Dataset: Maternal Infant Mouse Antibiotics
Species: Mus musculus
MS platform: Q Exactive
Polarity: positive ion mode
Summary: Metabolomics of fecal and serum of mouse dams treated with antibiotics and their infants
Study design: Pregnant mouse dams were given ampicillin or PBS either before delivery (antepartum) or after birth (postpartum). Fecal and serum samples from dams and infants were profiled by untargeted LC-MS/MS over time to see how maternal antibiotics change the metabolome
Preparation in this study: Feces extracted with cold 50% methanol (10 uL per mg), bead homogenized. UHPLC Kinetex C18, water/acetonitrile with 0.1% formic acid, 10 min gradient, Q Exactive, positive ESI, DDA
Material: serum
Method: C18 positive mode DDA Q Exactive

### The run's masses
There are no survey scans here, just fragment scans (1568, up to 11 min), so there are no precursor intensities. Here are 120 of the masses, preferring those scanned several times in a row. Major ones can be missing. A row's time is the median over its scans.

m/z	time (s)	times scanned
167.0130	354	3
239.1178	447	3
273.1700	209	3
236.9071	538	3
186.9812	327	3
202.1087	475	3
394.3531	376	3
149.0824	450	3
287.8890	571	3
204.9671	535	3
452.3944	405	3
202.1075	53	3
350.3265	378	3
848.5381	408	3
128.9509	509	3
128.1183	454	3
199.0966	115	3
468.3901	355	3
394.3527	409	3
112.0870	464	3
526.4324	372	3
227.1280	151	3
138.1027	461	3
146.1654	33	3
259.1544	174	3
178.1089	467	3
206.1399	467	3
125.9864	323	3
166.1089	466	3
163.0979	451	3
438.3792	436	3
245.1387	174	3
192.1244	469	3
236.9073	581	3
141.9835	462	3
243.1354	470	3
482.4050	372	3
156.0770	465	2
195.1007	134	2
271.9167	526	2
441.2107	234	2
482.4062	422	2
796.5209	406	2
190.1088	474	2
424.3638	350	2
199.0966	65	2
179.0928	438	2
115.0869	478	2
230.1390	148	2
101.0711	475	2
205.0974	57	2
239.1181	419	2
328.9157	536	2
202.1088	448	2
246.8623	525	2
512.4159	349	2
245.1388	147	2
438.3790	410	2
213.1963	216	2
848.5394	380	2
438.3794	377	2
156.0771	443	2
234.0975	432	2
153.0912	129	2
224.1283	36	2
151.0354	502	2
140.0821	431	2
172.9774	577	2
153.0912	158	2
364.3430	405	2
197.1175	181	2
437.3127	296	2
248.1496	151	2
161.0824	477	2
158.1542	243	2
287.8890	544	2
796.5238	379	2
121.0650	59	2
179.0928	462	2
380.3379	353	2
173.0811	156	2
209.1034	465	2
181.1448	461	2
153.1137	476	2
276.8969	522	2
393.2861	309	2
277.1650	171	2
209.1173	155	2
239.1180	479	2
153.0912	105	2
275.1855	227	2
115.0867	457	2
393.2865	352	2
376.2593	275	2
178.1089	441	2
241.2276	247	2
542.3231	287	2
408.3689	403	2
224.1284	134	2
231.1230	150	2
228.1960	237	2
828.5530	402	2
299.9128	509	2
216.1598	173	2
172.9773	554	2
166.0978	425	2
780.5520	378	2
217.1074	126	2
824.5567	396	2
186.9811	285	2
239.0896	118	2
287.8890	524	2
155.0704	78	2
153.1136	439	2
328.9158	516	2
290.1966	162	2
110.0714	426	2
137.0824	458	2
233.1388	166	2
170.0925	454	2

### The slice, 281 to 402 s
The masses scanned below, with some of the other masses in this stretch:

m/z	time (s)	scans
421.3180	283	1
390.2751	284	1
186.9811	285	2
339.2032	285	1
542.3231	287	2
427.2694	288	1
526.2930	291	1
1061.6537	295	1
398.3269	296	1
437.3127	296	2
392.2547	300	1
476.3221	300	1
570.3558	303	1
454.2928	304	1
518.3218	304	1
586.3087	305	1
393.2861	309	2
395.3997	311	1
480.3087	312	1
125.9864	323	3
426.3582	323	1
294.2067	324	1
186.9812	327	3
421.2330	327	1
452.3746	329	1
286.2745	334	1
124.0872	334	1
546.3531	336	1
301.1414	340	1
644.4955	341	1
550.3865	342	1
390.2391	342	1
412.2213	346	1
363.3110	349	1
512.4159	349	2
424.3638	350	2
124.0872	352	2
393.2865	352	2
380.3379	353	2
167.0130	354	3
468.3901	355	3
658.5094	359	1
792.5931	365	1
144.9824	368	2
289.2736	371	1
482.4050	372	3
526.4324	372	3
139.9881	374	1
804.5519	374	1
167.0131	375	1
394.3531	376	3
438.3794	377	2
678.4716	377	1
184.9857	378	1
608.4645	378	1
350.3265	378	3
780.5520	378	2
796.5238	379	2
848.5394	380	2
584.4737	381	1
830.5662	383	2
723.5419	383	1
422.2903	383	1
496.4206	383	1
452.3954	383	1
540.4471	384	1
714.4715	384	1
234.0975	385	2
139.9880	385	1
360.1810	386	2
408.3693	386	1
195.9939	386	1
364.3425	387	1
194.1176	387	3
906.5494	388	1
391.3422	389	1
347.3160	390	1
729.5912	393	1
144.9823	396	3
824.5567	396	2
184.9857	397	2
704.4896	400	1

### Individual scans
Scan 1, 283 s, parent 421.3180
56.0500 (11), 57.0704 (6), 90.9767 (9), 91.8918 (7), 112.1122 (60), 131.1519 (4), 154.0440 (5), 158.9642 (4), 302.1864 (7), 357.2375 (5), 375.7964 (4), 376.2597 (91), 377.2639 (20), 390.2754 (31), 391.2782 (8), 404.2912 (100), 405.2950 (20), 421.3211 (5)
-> The ion is C23H41N4O3+.
Peak formulas, by exact mass: 421.3211 = C23H41N4O3+ precursor; 404.2912 = C23H38N3O3+ (NH3 lost); 390.2754 = C22H36N3O3+ (CH5N lost); 376.2597 = C21H34N3O3+ (C2H7N lost); 112.1122 = C7H14N+; 57.0704 = C4H9+; 56.0500 = C3H6N+

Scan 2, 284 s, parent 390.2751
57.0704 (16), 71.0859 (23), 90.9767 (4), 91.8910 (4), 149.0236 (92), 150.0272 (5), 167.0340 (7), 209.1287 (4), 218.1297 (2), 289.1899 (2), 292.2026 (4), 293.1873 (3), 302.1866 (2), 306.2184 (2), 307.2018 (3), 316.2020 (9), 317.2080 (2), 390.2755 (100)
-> Ion formula probably C22H36N3O3+. This ion alone may not settle the call.
Peak formulas, by exact mass: 390.2755 = C22H36N3O3+ precursor; 316.2020 = C18H26N3O2+ (C4H10O lost); 292.2026 = C16H26N3O2+ (C6H10O lost); 209.1287 = C11H17N2O2+; 149.0236 = C8H5O3+; 71.0859 = C5H11+; 57.0704 = C4H9+

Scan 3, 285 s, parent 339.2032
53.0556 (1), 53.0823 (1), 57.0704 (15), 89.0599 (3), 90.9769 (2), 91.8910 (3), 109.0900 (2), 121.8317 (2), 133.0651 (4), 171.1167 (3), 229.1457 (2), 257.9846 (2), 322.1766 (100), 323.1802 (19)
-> Ion C16H27N4O4+, likely [M+NH4]+ of C16H23N3O4; structure open.
Peak formulas, by exact mass: 322.1766 = C16H24N3O4+ (NH3 lost); 57.0704 = C4H9+
Structure candidates for C16H23N3O4 [M+NH4]+, most likely first: 0.45 CC(C)(C)C(=O)Nc1cc(NC(=O)C(C)(C)C)cc([N+](=O)[O-])c1; 0.55 other

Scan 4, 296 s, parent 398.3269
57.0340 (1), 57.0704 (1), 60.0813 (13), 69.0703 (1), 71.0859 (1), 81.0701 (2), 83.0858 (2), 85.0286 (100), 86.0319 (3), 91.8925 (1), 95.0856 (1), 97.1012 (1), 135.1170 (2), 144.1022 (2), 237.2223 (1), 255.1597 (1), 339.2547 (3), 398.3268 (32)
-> The ion is C23H44NO4+. Class: Fatty Acyls.
Peak formulas, by exact mass: 398.3268 = C23H44NO4+ precursor; 85.0286 = C4H5O2+; 60.0813 = C3H10N+

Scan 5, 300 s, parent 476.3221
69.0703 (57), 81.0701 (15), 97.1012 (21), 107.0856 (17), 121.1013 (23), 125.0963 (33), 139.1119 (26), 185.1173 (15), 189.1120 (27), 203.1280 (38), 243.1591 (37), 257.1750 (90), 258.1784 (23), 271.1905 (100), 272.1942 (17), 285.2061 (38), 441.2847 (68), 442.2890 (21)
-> Ion C24H46NO8+, likely [M+NH4]+ of C24H42O8; structure open. Class: Fatty Acyls.
Peak formulas, by exact mass: 441.2847 = C24H41O7+ (H2O + NH3 lost); 285.2061 = C16H29O4+; 271.1905 = C15H27O4+; 257.1750 = C14H25O4+; 243.1591 = C13H23O4+; 203.1280 = C10H19O4+; 189.1120 = C9H17O4+; 185.1173 = C10H17O3+; 139.1119 = C9H15O+; 125.0963 = C8H13O+; 121.1013 = C9H13+; 107.0856 = C8H11+; 97.1012 = C7H13+; 81.0701 = C6H9+; 69.0703 = C5H9+
Structure candidates for C24H42O8 [M+NH4]+, most likely first: 0.17 CC(C)(COC(=O)CCCCCCCCC(=O)O)COC(=O)CCCCCCCC(=O)O (in silico); 0.04 10-[4-(9-carboxynonanoyloxy)butoxy]-10-oxodecanoic acid, O=C(O)CCCCCCCCC(=O)OCCCCOC(=O)CCCCCCCCC(=O)O; 0.79 other

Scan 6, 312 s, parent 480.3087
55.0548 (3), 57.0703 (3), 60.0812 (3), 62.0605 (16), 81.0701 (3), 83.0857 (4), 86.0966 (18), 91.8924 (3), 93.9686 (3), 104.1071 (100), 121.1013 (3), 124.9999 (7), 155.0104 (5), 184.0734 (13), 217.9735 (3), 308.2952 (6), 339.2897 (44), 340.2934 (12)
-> The ion is C23H47NO7P+.
Peak formulas, by exact mass: 339.2897 = C21H39O3+; 308.2952 = C20H38NO+; 184.0734 = C5H15NO4P+; 155.0104 = C3H8O5P+; 124.9999 = C2H6O4P+; 104.1071 = C5H14NO+; 86.0966 = C5H12N+; 83.0857 = C6H11+; 62.0605 = C2H8NO+

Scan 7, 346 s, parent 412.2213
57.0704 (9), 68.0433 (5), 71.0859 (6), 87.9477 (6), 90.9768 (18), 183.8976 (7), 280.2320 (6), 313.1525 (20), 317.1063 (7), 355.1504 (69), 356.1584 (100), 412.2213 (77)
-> Precursor loses C4H8 to 356.1584. Low-mass fragments fit 71.0859 C5H11+. Candidate ion formulas, none certain: C22H39BrNO+, score 0.10. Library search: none.

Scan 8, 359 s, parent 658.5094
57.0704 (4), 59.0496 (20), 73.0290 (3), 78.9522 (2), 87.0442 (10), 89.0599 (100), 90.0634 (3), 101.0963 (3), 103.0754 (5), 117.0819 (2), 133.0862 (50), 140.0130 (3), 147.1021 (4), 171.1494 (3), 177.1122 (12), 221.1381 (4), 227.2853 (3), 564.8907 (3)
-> Ion C33H72NO11+, likely [M+NH4]+ of C33H68O11; structure open. Class: Organooxygen compounds.
Peak formulas, by exact mass: 221.1381 = C10H21O5+; 177.1122 = C8H17O4+; 133.0862 = C6H13O3+; 103.0754 = C5H11O2+; 89.0599 = C4H9O2+; 87.0442 = C4H7O2+; 59.0496 = C3H7O+; 57.0704 = C4H9+
Structure candidates for C33H68O11 [M+NH4]+, most likely first: 0.22 C13-Alcohol-10-ethoxylate, CCCCCCCCCCCCCOCCOCCOCCOCCOCCOCCOCCOCCOCCOCCO; 0.20 CCCCCCCCCCCC(C)OCCOCCOCCOCCOCCOCCOCCOCCOCCOCCO; 0.05 CC(C)CCCCCCCCCCOCCOCCOCCOCCOCCOCCOCCOCCOCCOCCO; 0.53 other

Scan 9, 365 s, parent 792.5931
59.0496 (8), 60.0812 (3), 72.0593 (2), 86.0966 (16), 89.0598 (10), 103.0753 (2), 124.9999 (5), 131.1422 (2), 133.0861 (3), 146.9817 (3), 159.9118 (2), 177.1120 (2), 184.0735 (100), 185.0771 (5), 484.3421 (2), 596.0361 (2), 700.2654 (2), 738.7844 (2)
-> Probably PC O-38:6, C46H82NO7P, as [M+H]+.
Peak formulas, by exact mass: 184.0735 = C5H15NO4P+; 124.9999 = C2H6O4P+; 86.0966 = C5H12N+; 59.0496 = C3H7O+

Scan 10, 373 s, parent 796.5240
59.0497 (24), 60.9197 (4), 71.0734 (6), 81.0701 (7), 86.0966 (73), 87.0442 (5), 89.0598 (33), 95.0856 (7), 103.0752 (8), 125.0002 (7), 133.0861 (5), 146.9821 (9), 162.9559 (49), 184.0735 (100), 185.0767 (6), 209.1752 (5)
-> Low-mass fragments fit 103.0752 C5H11O2+, 95.0856 C7H11+, 89.0598 C4H9O2+, 87.0442 C4H7O2+, 86.0966 C5H12N+, 81.0701 C6H9+, 59.0497 C3H7O+. Commonly read as 89.0598 (polyethylene glycol unit), though other structures fit. Formula: undetermined. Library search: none.

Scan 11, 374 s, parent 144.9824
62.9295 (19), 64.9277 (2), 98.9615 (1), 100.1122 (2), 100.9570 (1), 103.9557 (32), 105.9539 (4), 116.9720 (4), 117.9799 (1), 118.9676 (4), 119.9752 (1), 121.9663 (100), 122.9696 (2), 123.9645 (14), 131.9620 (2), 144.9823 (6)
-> Likely inorganic or metal-containing ion.

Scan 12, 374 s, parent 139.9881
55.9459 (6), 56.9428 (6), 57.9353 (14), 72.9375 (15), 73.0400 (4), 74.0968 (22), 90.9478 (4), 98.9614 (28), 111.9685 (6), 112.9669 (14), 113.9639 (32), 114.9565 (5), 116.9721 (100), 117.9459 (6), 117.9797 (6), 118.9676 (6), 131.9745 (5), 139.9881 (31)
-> Likely inorganic or metal-containing ion.

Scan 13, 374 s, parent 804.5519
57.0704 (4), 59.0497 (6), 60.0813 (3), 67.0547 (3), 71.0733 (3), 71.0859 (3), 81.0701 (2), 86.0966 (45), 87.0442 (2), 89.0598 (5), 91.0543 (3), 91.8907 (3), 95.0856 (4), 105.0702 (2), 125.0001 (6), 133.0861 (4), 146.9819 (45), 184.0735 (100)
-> Ion formula probably C44H80NNaO8P+. Class: Glycerophospholipids.
Peak formulas, by exact mass: 146.9819 = C2H5NaO4P+; 86.0966 = C5H12N+; 59.0497 = C3H7O+

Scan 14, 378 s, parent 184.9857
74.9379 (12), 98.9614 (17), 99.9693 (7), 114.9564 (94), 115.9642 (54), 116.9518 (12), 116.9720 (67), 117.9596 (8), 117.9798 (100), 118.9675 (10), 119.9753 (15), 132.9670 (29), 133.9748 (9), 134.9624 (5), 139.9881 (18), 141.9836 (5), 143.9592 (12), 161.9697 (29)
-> Likely inorganic or metal-containing ion.

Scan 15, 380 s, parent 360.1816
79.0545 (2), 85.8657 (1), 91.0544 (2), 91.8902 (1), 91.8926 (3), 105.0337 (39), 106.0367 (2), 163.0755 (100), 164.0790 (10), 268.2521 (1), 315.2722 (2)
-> [M+NH4]+ of C20H22O5; best candidate, uncertain: Di(propylene glycol) dibenzoate, CC(COCC(C)OC(=O)c1ccccc1)OC(=O)c1ccccc1. Class: Benzene and substituted derivatives.
Peak formulas, by exact mass: 163.0755 = C10H11O2+; 105.0337 = C7H5O+
Structure candidates for C20H22O5 [M+NH4]+, most likely first: 0.63 Di(propylene glycol) dibenzoate, CC(COCC(C)OC(=O)c1ccccc1)OC(=O)c1ccccc1; 0.14 2-(2-benzoyloxypropoxy)propyl benzoate, CC(COC(=O)c1ccccc1)OCC(C)OC(=O)c1ccccc1; 0.06 2-(1-benzoyloxypropan-2-yloxy)propyl benzoate, CC(COC(=O)c1ccccc1)OC(C)COC(=O)c1ccccc1; 0.04 3-(3-benzoyloxypropoxy)propyl benzoate, O=C(OCCCOCCCOC(=O)c1ccccc1)c1ccccc1; 0.13 other

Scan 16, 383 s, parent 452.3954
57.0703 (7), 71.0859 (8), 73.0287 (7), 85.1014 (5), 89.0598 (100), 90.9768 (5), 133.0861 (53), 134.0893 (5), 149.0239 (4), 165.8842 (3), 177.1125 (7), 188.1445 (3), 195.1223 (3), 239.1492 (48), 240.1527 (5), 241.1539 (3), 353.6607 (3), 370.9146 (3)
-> [M+NH4]+ of C24H50O6; probably CCCCCCCCCCCCCCOCCOCCOCCOCCOCCO or a near isomer. Class: Organooxygen compounds.
Peak formulas, by exact mass: 239.1492 = C10H23O6+; 85.1014 = C6H13+; 73.0287 = C3H5O2+; 71.0859 = C5H11+; 57.0703 = C4H9+

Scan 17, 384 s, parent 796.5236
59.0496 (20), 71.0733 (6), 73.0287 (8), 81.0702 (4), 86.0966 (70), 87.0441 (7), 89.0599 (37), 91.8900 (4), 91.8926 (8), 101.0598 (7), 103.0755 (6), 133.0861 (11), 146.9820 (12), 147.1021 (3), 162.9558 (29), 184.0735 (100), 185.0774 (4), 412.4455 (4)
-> Low-mass fragments fit 133.0861 C6H13O3+, 103.0755 C5H11O2+, 101.0598 C5H9O2+, 89.0599 C4H9O2+, 87.0441 C4H7O2+, 86.0966 C5H12N+, 73.0287 C3H5O2+, 59.0496 C3H7O+. Commonly read as 89.0599 (polyethylene glycol unit), though other structures fit. Formula: undetermined. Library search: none.

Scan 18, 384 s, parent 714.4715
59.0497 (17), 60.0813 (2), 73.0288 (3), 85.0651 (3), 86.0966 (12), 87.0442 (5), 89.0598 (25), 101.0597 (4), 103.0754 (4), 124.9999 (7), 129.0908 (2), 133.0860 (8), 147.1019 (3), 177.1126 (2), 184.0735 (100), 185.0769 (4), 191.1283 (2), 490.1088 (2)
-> The ion is C38H69NO9P+. Class: Glycerophospholipids.
Peak formulas, by exact mass: 184.0735 = C5H15NO4P+; 124.9999 = C2H6O4P+; 87.0442 = C4H7O2+; 86.0966 = C5H12N+; 59.0497 = C3H7O+

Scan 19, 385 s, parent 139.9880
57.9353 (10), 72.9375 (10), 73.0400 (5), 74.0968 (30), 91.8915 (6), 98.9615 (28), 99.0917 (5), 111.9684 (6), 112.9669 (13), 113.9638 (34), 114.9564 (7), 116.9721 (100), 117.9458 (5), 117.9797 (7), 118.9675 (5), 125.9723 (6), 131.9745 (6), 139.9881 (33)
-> Likely inorganic or metal-containing ion.

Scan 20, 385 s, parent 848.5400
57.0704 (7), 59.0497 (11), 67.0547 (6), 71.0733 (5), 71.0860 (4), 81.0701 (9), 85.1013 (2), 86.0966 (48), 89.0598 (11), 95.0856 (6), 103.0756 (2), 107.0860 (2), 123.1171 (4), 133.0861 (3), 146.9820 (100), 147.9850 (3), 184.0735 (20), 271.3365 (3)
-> Low-mass fragments fit 95.0856 C7H11+, 89.0598 C4H9O2+, 86.0966 C5H12N+, 81.0701 C6H9+, 67.0547 C5H7+, 59.0497 C3H7O+, 57.0704 C4H9+. Formula: undetermined. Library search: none.

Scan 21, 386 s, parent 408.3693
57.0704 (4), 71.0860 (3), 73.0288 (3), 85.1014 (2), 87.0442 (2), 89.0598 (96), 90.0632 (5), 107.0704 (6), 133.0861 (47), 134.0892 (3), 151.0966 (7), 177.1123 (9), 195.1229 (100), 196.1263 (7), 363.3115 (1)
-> Tentatively 2-[2-[2-(2-tetradecoxyethoxy)ethoxy]ethoxy]ethanol, CCCCCCCCCCCCCCOCCOCCOCCOCCO or a related isomer (C22H46O5, [M+NH4]+). Class: Organooxygen compounds.
Peak formulas, by exact mass: 195.1229 = C8H19O5+; 151.0966 = C6H15O4+; 107.0704 = C4H11O3+

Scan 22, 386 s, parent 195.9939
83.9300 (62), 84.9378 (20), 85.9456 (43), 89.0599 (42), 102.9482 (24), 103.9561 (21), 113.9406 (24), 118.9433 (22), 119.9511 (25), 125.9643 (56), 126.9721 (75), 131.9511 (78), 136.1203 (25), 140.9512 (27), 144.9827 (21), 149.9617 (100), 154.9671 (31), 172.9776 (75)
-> Likely inorganic or metal-containing ion.

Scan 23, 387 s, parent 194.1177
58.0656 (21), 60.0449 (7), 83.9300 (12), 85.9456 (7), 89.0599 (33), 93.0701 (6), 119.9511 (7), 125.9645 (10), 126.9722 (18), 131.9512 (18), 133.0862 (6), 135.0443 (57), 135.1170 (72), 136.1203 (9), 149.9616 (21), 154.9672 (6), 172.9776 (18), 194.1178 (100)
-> Ion formula probably C11H16NO2+.
Peak formulas, by exact mass: 194.1178 = C11H16NO2+ precursor; 135.1170 = C10H15+ (CHNO2 lost); 135.0443 = C8H7O2+ (C3H9N lost); 93.0701 = C7H9+; 60.0449 = C2H6NO+; 58.0656 = C3H8N+

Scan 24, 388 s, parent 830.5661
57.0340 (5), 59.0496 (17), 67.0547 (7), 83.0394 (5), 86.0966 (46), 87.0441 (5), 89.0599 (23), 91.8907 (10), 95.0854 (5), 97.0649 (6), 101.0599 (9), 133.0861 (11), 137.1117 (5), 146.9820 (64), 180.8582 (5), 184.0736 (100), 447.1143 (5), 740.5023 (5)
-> Ion formula probably C46H82NNaO8P+. A better scan would help confirm this.
Peak formulas, by exact mass: 146.9820 = C2H5NaO4P+; 101.0599 = C5H9O2+; 97.0649 = C6H9O+; 95.0854 = C7H11+; 87.0441 = C4H7O2+; 86.0966 = C5H12N+; 67.0547 = C5H7+; 59.0496 = C3H7O+; 57.0340 = C3H5O+

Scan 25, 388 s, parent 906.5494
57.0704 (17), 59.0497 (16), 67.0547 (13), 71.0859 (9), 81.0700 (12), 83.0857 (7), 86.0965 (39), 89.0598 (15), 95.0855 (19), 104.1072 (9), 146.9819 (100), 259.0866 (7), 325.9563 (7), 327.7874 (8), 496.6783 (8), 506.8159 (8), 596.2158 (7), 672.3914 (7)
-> Low-mass fragments fit 104.1072 C5H14NO+, 95.0855 C7H11+, 89.0598 C4H9O2+, 86.0965 C5H12N+, 83.0857 C6H11+, 81.0700 C6H9+, 71.0859 C5H11+, 67.0547 C5H7+, 59.0497 C3H7O+, 57.0704 C4H9+. Commonly read as 86.0965 (leucine or isoleucine immonium), though other structures fit. Formula: undetermined. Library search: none.

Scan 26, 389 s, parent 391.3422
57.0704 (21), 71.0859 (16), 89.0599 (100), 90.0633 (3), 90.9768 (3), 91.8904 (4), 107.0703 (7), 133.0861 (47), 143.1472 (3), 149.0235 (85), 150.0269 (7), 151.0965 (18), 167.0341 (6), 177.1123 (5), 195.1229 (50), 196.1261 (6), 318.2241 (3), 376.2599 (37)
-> Comes out with scan 21, and together they fit one molecule, C22H46O5, as [M+NH4]+ there and [M+H]+ here. Tentatively 2-[2-[2-(2-tetradecoxyethoxy)ethoxy]ethoxy]ethanol, CCCCCCCCCCCCCCOCCOCCOCCOCCO or a related isomer (C22H46O5, [M+H]+). Class: Organooxygen compounds.
Peak formulas, by exact mass: 195.1229 = C8H19O5+; 151.0965 = C6H15O4+; 107.0703 = C4H11O3+; 71.0859 = C5H11+; 57.0704 = C4H9+

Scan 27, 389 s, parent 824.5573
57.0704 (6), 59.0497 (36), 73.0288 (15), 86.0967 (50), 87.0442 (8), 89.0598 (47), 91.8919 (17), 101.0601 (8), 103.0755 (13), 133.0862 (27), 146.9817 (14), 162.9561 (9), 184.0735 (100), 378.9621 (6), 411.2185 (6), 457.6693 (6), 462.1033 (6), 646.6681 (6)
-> Probably PC 36:2, C44H84NO8P, as [M+K]+. This ion alone may not settle the call.
Peak formulas, by exact mass: 162.9561 = C2H5KO4P+; 103.0755 = C5H11O2+; 101.0601 = C5H9O2+; 87.0442 = C4H7O2+; 86.0967 = C5H12N+; 73.0288 = C3H5O2+; 59.0497 = C3H7O+; 57.0704 = C4H9+

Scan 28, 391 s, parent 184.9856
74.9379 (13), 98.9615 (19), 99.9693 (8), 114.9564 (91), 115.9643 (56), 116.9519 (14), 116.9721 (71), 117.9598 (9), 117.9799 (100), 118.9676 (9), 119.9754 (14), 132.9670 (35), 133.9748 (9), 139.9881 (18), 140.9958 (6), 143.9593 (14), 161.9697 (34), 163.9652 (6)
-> Likely inorganic or metal-containing ion.

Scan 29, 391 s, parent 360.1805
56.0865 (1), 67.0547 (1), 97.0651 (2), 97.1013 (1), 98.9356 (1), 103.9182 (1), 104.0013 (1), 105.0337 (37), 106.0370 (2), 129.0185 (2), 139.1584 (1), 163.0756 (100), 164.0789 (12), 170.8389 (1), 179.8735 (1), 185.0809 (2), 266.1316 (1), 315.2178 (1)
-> [M+NH4]+ of C20H22O5; best candidate, uncertain: Di(propylene glycol) dibenzoate, CC(COCC(C)OC(=O)c1ccccc1)OC(=O)c1ccccc1. Class: Benzene and substituted derivatives.
Peak formulas, by exact mass: 163.0756 = C10H11O2+; 105.0337 = C7H5O+
Structure candidates for C20H22O5 [M+NH4]+, most likely first: 0.63 Di(propylene glycol) dibenzoate, CC(COCC(C)OC(=O)c1ccccc1)OC(=O)c1ccccc1; 0.14 2-(2-benzoyloxypropoxy)propyl benzoate, CC(COC(=O)c1ccccc1)OCC(C)OC(=O)c1ccccc1; 0.06 2-(1-benzoyloxypropan-2-yloxy)propyl benzoate, CC(COC(=O)c1ccccc1)OC(C)COC(=O)c1ccccc1; 0.04 3-(3-benzoyloxypropoxy)propyl benzoate, O=C(OCCCOCCCOC(=O)c1ccccc1)c1ccccc1; 0.13 other

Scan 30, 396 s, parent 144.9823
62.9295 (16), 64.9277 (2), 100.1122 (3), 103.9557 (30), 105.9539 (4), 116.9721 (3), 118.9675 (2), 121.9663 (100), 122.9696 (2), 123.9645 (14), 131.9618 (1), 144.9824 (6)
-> Likely inorganic or metal-containing ion.

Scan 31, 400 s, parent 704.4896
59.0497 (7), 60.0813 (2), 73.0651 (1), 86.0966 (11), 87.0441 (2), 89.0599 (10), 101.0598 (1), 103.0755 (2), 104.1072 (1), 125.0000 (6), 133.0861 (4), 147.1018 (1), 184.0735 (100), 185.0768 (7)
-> Low-mass fragments fit 89.0599 C4H9O2+, 86.0966 C5H12N+, 59.0497 C3H7O+. Formula: undetermined. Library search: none.

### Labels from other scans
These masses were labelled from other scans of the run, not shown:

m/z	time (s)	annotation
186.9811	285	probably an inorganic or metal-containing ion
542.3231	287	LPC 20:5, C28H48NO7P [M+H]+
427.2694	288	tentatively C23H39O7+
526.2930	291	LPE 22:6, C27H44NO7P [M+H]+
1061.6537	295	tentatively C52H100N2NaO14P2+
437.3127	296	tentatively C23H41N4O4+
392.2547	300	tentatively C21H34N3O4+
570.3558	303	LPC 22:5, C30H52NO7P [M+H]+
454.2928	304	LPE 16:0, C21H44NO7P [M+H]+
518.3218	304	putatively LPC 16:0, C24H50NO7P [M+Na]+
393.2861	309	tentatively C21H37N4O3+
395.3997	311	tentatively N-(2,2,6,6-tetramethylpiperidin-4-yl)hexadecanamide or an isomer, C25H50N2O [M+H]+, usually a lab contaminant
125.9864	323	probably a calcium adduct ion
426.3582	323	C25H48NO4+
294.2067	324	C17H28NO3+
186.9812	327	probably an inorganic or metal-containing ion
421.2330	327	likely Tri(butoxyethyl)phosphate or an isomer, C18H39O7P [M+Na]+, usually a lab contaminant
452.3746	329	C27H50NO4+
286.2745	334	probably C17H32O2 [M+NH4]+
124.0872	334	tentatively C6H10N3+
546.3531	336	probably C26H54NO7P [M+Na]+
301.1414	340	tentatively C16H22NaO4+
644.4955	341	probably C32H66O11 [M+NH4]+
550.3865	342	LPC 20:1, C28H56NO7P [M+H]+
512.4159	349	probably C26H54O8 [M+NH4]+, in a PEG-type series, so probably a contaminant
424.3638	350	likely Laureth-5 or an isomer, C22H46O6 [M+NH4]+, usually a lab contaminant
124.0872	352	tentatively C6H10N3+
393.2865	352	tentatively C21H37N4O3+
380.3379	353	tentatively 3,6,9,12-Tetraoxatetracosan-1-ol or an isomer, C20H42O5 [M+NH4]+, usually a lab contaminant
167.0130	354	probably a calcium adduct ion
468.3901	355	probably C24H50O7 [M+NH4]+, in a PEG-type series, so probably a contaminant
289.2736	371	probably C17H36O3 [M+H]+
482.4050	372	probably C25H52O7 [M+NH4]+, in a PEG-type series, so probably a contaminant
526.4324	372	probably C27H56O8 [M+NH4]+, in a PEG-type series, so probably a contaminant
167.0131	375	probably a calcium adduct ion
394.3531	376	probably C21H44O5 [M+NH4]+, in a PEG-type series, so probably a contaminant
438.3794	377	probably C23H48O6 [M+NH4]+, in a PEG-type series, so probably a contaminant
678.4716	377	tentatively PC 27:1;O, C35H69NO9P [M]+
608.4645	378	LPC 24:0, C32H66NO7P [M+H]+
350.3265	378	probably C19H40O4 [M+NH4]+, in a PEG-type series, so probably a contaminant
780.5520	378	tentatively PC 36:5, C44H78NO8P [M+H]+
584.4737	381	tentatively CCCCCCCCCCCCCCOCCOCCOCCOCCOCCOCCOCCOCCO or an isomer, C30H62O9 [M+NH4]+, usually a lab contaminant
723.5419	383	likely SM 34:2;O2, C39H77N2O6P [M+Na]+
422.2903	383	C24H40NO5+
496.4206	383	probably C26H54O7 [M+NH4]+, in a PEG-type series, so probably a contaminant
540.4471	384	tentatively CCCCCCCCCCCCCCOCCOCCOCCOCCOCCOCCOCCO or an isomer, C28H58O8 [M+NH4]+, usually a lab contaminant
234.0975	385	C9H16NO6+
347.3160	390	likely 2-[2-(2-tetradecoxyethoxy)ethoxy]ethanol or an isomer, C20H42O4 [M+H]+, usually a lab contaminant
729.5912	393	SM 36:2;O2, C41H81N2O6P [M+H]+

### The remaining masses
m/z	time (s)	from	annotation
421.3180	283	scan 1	C23H41N4O3+
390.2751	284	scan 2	tentatively C22H36N3O3+
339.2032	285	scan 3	probably C16H23N3O4 [M+NH4]+
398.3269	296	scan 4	C23H44NO4+
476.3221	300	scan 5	probably C24H42O8 [M+NH4]+
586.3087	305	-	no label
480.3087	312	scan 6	C23H47NO7P+
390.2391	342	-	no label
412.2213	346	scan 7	no label
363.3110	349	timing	probably [M+H]+ of the molecule that gives 380.3379 (tentatively 3,6,9,12-Tetraoxatetracosan-1-ol or an isomer), usually a lab contaminant
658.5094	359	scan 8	probably C33H68O11 [M+NH4]+
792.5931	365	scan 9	likely PC O-38:6, C46H82NO7P [M+H]+
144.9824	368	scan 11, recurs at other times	probably an inorganic or metal-containing ion (perhaps background, or a peak's tail)
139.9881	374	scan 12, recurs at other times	probably an inorganic or metal-containing ion (perhaps background, or a peak's tail)
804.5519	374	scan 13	tentatively C44H80NNaO8P+
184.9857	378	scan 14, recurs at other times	probably an inorganic or metal-containing ion (perhaps background, or a peak's tail)
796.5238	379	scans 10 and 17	no label
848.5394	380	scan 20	no label
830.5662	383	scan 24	tentatively C46H82NNaO8P+
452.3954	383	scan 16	likely CCCCCCCCCCCCCCOCCOCCOCCOCCOCCO or an isomer, C24H50O6 [M+NH4]+, usually a lab contaminant
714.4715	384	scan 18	C38H69NO9P+
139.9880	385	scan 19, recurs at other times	probably an inorganic or metal-containing ion (perhaps background, or a peak's tail)
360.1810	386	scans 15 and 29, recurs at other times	tentatively Di(propylene glycol) dibenzoate, C20H22O5 [M+NH4]+, usually a lab contaminant (perhaps background, or a peak's tail)
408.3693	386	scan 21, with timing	probably [M+NH4]+ of the molecule that gives 391.3422 (C22H46O5), usually a lab contaminant
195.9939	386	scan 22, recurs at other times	probably an inorganic or metal-containing ion (perhaps background, or a peak's tail)
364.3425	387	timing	probably [M+NH4]+ of the molecule that gives 347.3160 (likely 2-[2-(2-tetradecoxyethoxy)ethoxy]ethanol or an isomer), usually a lab contaminant
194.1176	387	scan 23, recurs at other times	tentatively C11H16NO2+ (perhaps background, or a peak's tail)
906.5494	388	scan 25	no label
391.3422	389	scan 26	tentatively 2-[2-[2-(2-tetradecoxyethoxy)ethoxy]ethoxy]ethanol or an isomer, C22H46O5 [M+H]+, usually a lab contaminant
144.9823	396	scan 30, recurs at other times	probably an inorganic or metal-containing ion (perhaps background, or a peak's tail)
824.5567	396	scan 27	likely PC 36:2, C44H84NO8P [M+K]+
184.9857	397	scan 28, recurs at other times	probably an inorganic or metal-containing ion (perhaps background, or a peak's tail)
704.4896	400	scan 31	no label

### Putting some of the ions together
- At 353 s, 2 masses probably come from one molecule, tentatively 3,6,9,12-Tetraoxatetracosan-1-ol or an isomer (C20H42O5), usually a lab contaminant: 380.3379 [M+NH4]+ and 363.3110 [M+H]+.
- At 389 s, 2 masses probably come from one molecule, tentatively 2-[2-[2-(2-tetradecoxyethoxy)ethoxy]ethoxy]ethanol or an isomer (C22H46O5), usually a lab contaminant: 391.3422 [M+H]+ and 408.3693 [M+NH4]+.
- At 390 s, 2 masses probably come from one molecule, likely 2-[2-(2-tetradecoxyethoxy)ethoxy]ethanol or an isomer (C20H42O4), usually a lab contaminant: 347.3160 [M+H]+ and 364.3425 [M+NH4]+.